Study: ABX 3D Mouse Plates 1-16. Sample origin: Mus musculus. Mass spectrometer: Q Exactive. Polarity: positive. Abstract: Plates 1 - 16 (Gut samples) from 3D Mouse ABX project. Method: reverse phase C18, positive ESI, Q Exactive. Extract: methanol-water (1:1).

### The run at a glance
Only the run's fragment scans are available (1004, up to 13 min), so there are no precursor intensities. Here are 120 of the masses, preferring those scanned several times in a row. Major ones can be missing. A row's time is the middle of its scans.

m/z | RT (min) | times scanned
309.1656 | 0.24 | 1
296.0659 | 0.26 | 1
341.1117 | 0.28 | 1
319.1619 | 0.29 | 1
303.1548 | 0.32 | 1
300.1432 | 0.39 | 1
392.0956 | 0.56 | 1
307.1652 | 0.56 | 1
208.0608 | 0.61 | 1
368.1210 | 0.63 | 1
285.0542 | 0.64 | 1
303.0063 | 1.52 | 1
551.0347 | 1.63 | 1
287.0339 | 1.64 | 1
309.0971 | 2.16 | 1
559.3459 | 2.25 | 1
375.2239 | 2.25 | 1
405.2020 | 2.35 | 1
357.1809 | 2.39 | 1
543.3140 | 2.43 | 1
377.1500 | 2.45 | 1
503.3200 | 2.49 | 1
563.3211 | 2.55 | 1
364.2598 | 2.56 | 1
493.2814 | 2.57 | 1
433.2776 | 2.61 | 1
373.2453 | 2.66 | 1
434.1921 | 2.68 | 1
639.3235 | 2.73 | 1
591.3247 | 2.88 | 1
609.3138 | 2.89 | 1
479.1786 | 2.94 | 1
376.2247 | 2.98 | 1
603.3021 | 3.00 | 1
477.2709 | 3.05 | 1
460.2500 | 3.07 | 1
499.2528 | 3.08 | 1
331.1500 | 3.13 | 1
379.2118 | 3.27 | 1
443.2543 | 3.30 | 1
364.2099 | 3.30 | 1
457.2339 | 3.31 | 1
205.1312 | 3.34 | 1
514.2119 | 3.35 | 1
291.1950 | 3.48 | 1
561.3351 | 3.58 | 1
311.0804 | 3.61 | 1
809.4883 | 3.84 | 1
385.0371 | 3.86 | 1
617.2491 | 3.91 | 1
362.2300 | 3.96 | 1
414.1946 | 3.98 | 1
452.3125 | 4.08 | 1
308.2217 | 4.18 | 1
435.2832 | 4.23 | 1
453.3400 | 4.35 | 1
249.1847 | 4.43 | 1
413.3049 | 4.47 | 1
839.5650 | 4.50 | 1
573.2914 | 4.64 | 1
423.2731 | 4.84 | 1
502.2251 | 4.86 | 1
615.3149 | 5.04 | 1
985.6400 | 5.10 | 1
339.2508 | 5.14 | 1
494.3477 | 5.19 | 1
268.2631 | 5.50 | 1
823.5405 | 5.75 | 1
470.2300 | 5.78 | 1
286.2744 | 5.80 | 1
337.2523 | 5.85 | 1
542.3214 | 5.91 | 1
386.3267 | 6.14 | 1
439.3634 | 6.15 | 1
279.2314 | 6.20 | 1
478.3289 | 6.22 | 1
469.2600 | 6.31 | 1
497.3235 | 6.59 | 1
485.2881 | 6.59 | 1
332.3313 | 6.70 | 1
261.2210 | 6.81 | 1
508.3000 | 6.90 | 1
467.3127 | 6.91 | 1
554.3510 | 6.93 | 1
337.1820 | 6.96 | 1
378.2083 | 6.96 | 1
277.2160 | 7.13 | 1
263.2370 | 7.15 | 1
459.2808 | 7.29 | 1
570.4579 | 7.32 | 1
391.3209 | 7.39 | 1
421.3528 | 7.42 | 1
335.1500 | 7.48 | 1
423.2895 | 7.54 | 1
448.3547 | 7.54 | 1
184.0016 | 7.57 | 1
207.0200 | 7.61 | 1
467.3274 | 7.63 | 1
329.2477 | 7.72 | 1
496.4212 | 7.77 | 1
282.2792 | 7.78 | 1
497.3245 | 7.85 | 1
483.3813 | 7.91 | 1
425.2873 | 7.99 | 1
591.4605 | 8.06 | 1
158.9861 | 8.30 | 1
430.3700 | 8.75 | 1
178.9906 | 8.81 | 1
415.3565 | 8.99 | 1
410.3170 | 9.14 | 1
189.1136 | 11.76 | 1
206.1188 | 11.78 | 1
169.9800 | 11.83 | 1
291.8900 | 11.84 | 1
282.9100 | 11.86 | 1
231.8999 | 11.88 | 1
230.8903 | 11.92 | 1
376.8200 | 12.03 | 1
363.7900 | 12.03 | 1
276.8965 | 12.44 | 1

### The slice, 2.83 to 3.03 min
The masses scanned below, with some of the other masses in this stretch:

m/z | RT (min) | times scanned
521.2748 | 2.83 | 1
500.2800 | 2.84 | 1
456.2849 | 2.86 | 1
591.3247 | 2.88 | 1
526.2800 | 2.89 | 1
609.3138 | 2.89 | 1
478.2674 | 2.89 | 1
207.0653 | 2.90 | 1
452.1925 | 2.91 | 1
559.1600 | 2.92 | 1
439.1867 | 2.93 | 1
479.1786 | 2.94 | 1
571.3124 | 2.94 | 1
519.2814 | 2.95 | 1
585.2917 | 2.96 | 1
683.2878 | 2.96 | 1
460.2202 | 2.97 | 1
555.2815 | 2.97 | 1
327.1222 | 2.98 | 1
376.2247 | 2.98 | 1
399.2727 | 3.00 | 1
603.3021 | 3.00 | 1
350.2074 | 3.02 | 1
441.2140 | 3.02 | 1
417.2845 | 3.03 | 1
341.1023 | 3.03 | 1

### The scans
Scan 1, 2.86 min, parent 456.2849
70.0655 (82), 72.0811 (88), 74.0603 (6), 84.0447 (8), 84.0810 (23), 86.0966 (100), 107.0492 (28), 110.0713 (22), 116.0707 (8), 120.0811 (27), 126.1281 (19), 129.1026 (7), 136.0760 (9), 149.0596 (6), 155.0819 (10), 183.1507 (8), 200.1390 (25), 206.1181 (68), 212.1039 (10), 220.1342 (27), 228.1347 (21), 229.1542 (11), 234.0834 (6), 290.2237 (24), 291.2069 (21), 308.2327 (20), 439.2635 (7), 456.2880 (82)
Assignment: Composition C26H38N3O4+; not identified further. This scan alone may not settle the call. (p = 0.95).
Annotated peaks: 70.0655 C4H8N+ | 72.0811 C4H10N+ | 74.0603 C3H8NO+ | 84.0447 C4H6NO+ | 84.0810 C5H10N+ | 86.0966 C5H12N+ | 107.0492 C7H7O+ | 110.0713 C5H8N3+ | 116.0707 C5H10NO2+ | 120.0811 C8H10N+ | 126.1281 C8H16N+ | 129.1026 C6H13N2O+ | 136.0760 C8H10NO+ | 149.0596 C9H9O2+ | 155.0819 C7H11N2O2+ | 200.1390 C9H18N3O2+ | 206.1181 C12H16NO2+ | 212.1039 C9H14N3O3+ | 220.1342 C13H18NO2+ | 228.1347 C10H18N3O3+ | 229.1542 C11H21N2O3+ | 290.2237 C17H28N3O+ (C9H10O3 lost) | 291.2069 C17H27N2O2+ (C9H11NO2 lost) | 308.2327 C17H30N3O2+ (C9H8O2 lost) | 456.2880 C26H38N3O4+ precursor

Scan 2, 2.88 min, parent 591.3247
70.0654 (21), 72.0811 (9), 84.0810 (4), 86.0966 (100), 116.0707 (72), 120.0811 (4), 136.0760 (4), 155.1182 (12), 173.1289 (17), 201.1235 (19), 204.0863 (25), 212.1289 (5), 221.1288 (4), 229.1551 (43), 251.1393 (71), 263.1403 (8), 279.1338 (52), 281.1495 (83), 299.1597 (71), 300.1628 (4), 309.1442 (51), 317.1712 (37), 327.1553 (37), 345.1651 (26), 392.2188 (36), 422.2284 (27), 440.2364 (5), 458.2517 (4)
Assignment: Ion C26H47N4O11+, likely [M+H]+ of C26H46N4O11; structure open. (p = 0.76).
Annotated peaks: 70.0654 C4H8N+ | 72.0811 C4H10N+ | 84.0810 C5H10N+ | 86.0966 C5H12N+ | 116.0707 C5H10NO2+ | 136.0760 C8H10NO+ | 155.1182 C8H15N2O+ | 173.1289 C8H17N2O2+ | 201.1235 C9H17N2O3+ | 204.0863 C8H14NO5+ | 212.1289 C11H18NO3+ | 221.1288 C12H17N2O2+ | 229.1551 C11H21N2O3+ | 251.1393 C13H19N2O3+ | 263.1403 C14H19N2O3+ | 279.1338 C14H19N2O4+ | 281.1495 C14H21N2O4+ | 299.1597 C14H23N2O5+ | 309.1442 C15H21N2O5+ | 317.1712 C14H25N2O6+ | 327.1553 C15H23N2O6+ | 345.1651 C15H25N2O7+ | 392.2188 C22H32O6+•

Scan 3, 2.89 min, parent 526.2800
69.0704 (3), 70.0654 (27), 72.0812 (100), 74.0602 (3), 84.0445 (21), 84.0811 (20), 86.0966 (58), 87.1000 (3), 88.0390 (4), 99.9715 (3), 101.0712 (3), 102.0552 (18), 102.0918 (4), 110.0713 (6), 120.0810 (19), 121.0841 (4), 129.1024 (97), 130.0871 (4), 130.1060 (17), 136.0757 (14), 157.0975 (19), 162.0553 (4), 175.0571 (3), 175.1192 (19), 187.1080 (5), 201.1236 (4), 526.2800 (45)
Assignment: By mass alone: 157.0975 C7H13N2O2+, 136.0757 C8H10NO+, 129.1024 C6H13N2O+, 120.0810 C8H10N+, 110.0713 C5H8N3+, 102.0552 C4H8NO2+, 86.0966 C5H12N+, 84.0811 C5H10N+, 84.0445 C4H6NO+, 72.0812 C4H10N+, 70.0654 C4H8N+.

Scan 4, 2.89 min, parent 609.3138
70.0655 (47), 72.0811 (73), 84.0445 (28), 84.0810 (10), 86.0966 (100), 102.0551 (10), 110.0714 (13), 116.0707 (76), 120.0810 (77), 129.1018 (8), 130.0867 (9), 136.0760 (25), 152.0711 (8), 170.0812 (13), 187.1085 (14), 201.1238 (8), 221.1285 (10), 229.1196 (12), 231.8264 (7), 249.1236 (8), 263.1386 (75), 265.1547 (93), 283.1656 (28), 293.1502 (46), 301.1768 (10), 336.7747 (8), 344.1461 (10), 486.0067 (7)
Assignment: Ion C29H45N4O10+, likely [M+H]+ of C29H44N4O10; structure open. This scan alone may not settle the call. (p = 0.85).
Annotated peaks: 70.0655 C4H8N+ | 72.0811 C4H10N+ | 84.0445 C4H6NO+ | 84.0810 C5H10N+ | 86.0966 C5H12N+ | 102.0551 C4H8NO2+ | 110.0714 C5H8N3+ | 116.0707 C5H10NO2+ | 120.0810 C8H10N+ | 129.1018 C6H13N2O+ | 130.0867 C6H12NO2+ | 136.0760 C8H10NO+ | 152.0711 C8H10NO2+ | 170.0812 C8H12NO3+ | 187.1085 C8H15N2O3+ | 201.1238 C9H17N2O3+ | 221.1285 C12H17N2O2+ | 229.1196 C10H17N2O4+ | 249.1236 C13H17N2O3+ | 263.1386 C14H19N2O3+ | 265.1547 C14H21N2O3+ | 283.1656 C14H23N2O4+ | 293.1502 C15H21N2O4+ | 301.1768 C14H25N2O5+ | 344.1461 C14H22N3O7+

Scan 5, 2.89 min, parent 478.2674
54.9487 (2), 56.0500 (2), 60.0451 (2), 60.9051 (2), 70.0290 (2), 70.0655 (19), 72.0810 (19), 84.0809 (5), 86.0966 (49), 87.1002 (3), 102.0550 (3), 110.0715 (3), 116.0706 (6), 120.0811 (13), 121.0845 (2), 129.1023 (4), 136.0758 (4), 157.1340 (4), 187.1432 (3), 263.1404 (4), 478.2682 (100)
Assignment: Composition C26H37N3NaO4+; not identified further. Another ion of the same compound would help confirm this. (p = 0.92).
Annotated peaks: 56.0500 C3H6N+ | 60.0451 C2H6NO+ | 70.0290 C3H4NO+ | 70.0655 C4H8N+ | 72.0810 C4H10N+ | 84.0809 C5H10N+ | 86.0966 C5H12N+ | 102.0550 C4H8NO2+ | 110.0715 C5H8N3+ | 116.0706 C5H10NO2+ | 120.0811 C8H10N+ | 129.1023 C6H13N2O+ | 136.0758 C8H10NO+ | 157.1340 C8H17N2O+ | 478.2682 C26H37N3NaO4+ precursor

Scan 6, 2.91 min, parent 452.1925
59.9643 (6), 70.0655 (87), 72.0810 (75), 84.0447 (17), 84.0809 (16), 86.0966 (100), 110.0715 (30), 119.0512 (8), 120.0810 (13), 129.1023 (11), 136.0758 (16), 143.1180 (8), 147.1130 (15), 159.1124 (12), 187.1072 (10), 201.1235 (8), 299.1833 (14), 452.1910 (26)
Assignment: By mass alone: 147.1130 C6H15N2O2+, 143.1180 C7H15N2O+, 136.0758 C8H10NO+, 129.1023 C6H13N2O+, 120.0810 C8H10N+, 110.0715 C5H8N3+, 86.0966 C5H12N+, 84.0809 C5H10N+, 84.0447 C4H6NO+, 72.0810 C4H10N+, 70.0655 C4H8N+. Candidate ion formulas, none certain: C23H26N5O5+ 0.43.

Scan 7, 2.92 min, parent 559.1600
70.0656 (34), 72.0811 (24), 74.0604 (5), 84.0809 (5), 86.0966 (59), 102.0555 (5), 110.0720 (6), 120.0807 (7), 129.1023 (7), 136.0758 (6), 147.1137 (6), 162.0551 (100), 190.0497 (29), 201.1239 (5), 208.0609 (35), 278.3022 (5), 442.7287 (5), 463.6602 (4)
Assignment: By mass alone: 136.0758 C8H10NO+, 129.1023 C6H13N2O+, 120.0807 C8H10N+, 86.0966 C5H12N+, 72.0811 C4H10N+, 70.0656 C4H8N+.

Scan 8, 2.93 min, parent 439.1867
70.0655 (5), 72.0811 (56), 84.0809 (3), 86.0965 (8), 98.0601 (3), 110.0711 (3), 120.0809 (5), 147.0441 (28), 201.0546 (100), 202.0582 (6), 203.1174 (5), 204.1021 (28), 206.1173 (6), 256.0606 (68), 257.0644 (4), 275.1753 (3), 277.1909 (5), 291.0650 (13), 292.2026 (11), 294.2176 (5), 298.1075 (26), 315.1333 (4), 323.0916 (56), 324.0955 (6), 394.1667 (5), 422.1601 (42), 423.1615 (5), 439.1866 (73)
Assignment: Ion C24H27N2O6+, likely [M+H]+ of C24H26N2O6; structure open. (p = 0.86).
Annotated peaks: 70.0655 C4H8N+ | 72.0811 C4H10N+ | 86.0965 C5H12N+ | 120.0809 C8H10N+ | 147.0441 C9H7O2+ | 201.0546 C12H9O3+ | 203.1174 C12H15N2O+ | 204.1021 C12H14NO2+ | 206.1173 C12H16NO2+ | 256.0606 C14H10NO4+ (C10H17NO2 lost) | 291.0650 C18H11O4+ (C6H16N2O2 lost) | 298.1075 C17H16NO4+ (C7H11NO2 lost) | 315.1333 C17H19N2O4+ (C7H8O2 lost) | 323.0916 C19H15O5+ (C5H12N2O lost) | 394.1667 C23H24NO5+ (CH3NO lost) | 422.1601 C24H24NO6+ (NH3 lost) | 439.1866 C24H27N2O6+ precursor

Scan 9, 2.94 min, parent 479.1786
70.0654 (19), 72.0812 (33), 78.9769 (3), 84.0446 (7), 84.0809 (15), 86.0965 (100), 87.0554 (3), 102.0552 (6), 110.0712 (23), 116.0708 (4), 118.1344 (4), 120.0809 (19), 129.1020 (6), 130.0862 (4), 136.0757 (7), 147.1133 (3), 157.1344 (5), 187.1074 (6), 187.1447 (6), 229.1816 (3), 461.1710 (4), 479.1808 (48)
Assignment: By mass alone: 120.0809 C8H10N+, 110.0712 C5H8N3+, 102.0552 C4H8NO2+, 86.0965 C5H12N+, 84.0809 C5H10N+, 84.0446 C4H6NO+, 72.0812 C4H10N+, 70.0654 C4H8N+.

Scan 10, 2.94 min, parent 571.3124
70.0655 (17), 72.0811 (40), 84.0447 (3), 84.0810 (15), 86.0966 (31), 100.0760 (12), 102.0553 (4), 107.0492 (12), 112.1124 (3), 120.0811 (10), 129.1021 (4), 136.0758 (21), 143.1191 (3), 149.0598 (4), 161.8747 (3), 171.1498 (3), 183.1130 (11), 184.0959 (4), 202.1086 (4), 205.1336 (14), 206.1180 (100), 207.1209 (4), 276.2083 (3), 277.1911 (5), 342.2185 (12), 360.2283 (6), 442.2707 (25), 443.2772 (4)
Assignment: Neutral losses: C5H7NO3 to 442.2707. By mass alone: 136.0758 C8H10NO+, 120.0811 C8H10N+, 107.0492 C7H7O+, 100.0760 C5H10NO+, 86.0966 C5H12N+, 84.0810 C5H10N+, 72.0811 C4H10N+, 70.0655 C4H8N+. Candidate ion formulas, none certain: C30H43N4O7+ 0.08.

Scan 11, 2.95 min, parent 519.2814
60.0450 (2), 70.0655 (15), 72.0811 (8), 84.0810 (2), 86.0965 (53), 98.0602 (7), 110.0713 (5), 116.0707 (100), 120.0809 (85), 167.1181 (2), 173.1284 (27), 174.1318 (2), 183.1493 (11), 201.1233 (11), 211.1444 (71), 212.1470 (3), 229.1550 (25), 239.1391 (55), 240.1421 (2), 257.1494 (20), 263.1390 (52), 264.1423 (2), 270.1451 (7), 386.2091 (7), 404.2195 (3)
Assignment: Ion C26H39N4O7+, likely [M+H]+ of C26H38N4O7; structure open. (p = 0.96). Likely class: Carboxylic acids and derivatives.
Annotated peaks: 70.0655 C4H8N+ | 72.0811 C4H10N+ | 86.0965 C5H12N+ | 98.0602 C5H8NO+ | 110.0713 C5H8N3+ | 116.0707 C5H10NO2+ | 120.0809 C8H10N+ | 173.1284 C8H17N2O2+ | 183.1493 C10H19N2O+ | 201.1233 C9H17N2O3+ | 211.1444 C11H19N2O2+ | 229.1550 C11H21N2O3+ | 239.1391 C12H19N2O3+ | 257.1494 C12H21N2O4+ | 263.1390 C14H19N2O3+ | 270.1451 C12H20N3O4+

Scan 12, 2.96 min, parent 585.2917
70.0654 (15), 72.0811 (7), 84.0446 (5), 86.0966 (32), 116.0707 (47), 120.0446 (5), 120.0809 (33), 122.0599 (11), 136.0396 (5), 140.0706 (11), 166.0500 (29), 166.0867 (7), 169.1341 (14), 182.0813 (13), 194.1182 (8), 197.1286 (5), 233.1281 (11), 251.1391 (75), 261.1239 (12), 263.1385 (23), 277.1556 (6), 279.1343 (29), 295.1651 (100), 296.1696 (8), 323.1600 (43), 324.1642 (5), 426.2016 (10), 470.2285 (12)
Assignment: By mass alone: 169.1341 C9H17N2O+, 120.0809 C8H10N+, 116.0707 C5H10NO2+, 86.0966 C5H12N+, 84.0446 C4H6NO+, 72.0811 C4H10N+, 70.0654 C4H8N+.

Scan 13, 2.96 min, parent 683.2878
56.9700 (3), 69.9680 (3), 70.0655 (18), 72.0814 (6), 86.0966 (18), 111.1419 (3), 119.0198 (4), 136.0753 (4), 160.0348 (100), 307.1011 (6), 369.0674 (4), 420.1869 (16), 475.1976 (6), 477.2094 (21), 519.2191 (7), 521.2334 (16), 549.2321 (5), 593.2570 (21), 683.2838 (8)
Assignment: By mass alone: 86.0966 C5H12N+, 72.0814 C4H10N+, 70.0655 C4H8N+.

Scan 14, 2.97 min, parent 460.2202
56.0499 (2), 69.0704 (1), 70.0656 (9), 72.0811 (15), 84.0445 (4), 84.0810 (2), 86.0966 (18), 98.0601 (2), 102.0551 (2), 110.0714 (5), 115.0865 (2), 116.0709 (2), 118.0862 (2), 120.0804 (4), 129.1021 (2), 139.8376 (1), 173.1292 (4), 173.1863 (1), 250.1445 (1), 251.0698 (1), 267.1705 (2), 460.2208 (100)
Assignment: Tentative composition C22H30N5O6+. Another ion of the same compound would help confirm this. (p = 0.70).
Annotated peaks: 56.0499 C3H6N+ | 69.0704 C5H9+ | 70.0656 C4H8N+ | 72.0811 C4H10N+ | 84.0445 C4H6NO+ | 84.0810 C5H10N+ | 86.0966 C5H12N+ | 98.0601 C5H8NO+ | 102.0551 C4H8NO2+ | 110.0714 C5H8N3+ | 115.0865 C5H11N2O+ | 116.0709 C5H10NO2+ | 118.0862 C5H12NO2+ | 120.0804 C8H10N+ | 129.1021 C6H13N2O+ | 173.1292 C8H17N2O2+ | 250.1445 C14H20NO3+ | 251.0698 C16H11O3+ | 267.1705 C14H23N2O3+ (C8H7N3O3 lost) | 460.2208 C22H30N5O6+ precursor

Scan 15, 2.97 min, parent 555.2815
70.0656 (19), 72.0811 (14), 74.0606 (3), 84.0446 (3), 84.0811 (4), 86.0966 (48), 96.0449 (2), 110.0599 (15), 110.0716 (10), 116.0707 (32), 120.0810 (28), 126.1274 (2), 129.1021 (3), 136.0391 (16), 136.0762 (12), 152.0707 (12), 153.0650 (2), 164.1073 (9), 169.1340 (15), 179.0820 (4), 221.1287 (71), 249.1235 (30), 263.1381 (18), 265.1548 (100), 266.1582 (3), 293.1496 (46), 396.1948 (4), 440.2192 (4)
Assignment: Ion C29H39N4O7+, likely [M+H]+ of C29H38N4O7; structure open. (p = 0.89). Likely class: Carboxylic acids and derivatives.
Annotated peaks: 70.0656 C4H8N+ | 72.0811 C4H10N+ | 86.0966 C5H12N+ | 110.0599 C6H8NO+ | 110.0716 C5H8N3+ | 116.0707 C5H10NO2+ | 120.0810 C8H10N+ | 136.0391 C7H6NO2+ | 136.0762 C8H10NO+ | 152.0707 C8H10NO2+ | 164.1073 C10H14NO+ | 169.1340 C9H17N2O+ | 221.1287 C12H17N2O2+ | 249.1235 C13H17N2O3+ | 265.1548 C14H21N2O3+ | 293.1496 C15H21N2O4+ | 396.1948 C27H26NO2+

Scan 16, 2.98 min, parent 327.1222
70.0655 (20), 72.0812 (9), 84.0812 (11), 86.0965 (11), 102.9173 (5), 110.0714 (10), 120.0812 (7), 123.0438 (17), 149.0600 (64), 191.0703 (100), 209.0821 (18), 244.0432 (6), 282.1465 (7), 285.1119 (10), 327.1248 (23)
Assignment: By mass alone: 120.0812 C8H10N+, 110.0714 C5H8N3+, 86.0965 C5H12N+, 84.0812 C5H10N+, 72.0812 C4H10N+, 70.0655 C4H8N+.

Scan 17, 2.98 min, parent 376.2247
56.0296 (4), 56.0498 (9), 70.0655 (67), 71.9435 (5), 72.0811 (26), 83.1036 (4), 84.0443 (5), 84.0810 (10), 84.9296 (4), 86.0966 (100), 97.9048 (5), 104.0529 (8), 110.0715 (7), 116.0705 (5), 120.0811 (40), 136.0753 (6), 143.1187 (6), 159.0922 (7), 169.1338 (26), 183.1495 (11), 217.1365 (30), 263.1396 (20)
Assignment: Ion C20H30N3O4+, likely [M+H]+ of C20H29N3O4; structure open. (p = 0.74).
Annotated peaks: 56.0498 C3H6N+ | 70.0655 C4H8N+ | 72.0811 C4H10N+ | 84.0443 C4H6NO+ | 84.0810 C5H10N+ | 86.0966 C5H12N+ | 110.0715 C5H8N3+ | 116.0705 C5H10NO2+ | 120.0811 C8H10N+ | 136.0753 C8H10NO+ | 143.1187 C7H15N2O+ | 159.0922 C10H11N2+ | 169.1338 C9H17N2O+ | 183.1495 C10H19N2O+ (C10H11NO3 lost) | 263.1396 C14H19N2O3+ (C6H11NO lost)

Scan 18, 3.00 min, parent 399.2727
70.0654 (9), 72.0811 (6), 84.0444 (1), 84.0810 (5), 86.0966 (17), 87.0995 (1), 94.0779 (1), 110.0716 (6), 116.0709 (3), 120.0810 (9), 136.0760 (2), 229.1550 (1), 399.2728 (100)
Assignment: By mass alone: 136.0760 C8H10NO+, 120.0810 C8H10N+, 116.0709 C5H10NO2+, 110.0716 C5H8N3+, 86.0966 C5H12N+, 84.0810 C5H10N+, 84.0444 C4H6NO+, 72.0811 C4H10N+, 70.0654 C4H8N+.

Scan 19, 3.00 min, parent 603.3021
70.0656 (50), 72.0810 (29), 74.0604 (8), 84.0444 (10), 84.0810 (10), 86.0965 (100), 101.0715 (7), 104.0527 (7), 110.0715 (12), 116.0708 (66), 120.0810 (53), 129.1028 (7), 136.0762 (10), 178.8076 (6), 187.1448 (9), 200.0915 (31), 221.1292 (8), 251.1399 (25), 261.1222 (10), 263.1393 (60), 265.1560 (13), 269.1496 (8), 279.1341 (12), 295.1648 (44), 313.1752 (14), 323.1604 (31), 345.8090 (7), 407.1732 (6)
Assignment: Tentative composition C30H43N4O9+. Another ion of the same compound would help confirm this. (p = 0.84).
Annotated peaks: 70.0656 C4H8N+ | 72.0810 C4H10N+ | 74.0604 C3H8NO+ | 84.0444 C4H6NO+ | 84.0810 C5H10N+ | 86.0965 C5H12N+ | 101.0715 C4H9N2O+ | 110.0715 C5H8N3+ | 116.0708 C5H10NO2+ | 120.0810 C8H10N+ | 129.1028 C6H13N2O+ | 136.0762 C8H10NO+ | 187.1448 C9H19N2O2+ | 200.0915 C9H14NO4+ | 221.1292 C12H17N2O2+ | 251.1399 C13H19N2O3+ | 263.1393 C14H19N2O3+ | 265.1560 C14H21N2O3+ | 269.1496 C13H21N2O4+ | 279.1341 C14H19N2O4+ | 295.1648 C15H23N2O4+ | 313.1752 C15H25N2O5+ | 323.1604 C16H23N2O5+

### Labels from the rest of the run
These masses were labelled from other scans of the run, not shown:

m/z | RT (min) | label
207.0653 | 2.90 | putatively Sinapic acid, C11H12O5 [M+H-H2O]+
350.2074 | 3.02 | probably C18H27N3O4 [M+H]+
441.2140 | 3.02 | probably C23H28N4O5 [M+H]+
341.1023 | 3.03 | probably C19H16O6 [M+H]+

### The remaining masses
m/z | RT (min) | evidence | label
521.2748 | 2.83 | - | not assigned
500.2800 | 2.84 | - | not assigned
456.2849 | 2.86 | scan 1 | probably C26H38N3O4+
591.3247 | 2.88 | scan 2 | probably C26H46N4O11 [M+H]+
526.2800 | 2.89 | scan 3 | not assigned
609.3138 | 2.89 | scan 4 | probably C29H44N4O10 [M+H]+
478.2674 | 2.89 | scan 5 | probably C26H37N3NaO4+
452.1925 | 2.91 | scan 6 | not assigned
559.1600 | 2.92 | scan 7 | not assigned
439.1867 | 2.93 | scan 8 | probably C24H26N2O6 [M+H]+
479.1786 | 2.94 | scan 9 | not assigned
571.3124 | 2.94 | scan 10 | not assigned
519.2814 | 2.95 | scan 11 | probably C26H38N4O7 [M+H]+
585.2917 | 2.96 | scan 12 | not assigned
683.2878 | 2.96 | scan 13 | not assigned
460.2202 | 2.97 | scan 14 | tentatively C22H30N5O6+
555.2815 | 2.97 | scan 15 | probably C29H38N4O7 [M+H]+
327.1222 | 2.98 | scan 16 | not assigned
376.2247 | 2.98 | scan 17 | probably C20H29N3O4 [M+H]+
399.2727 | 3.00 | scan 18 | not assigned
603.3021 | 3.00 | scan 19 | tentatively C30H43N4O9+
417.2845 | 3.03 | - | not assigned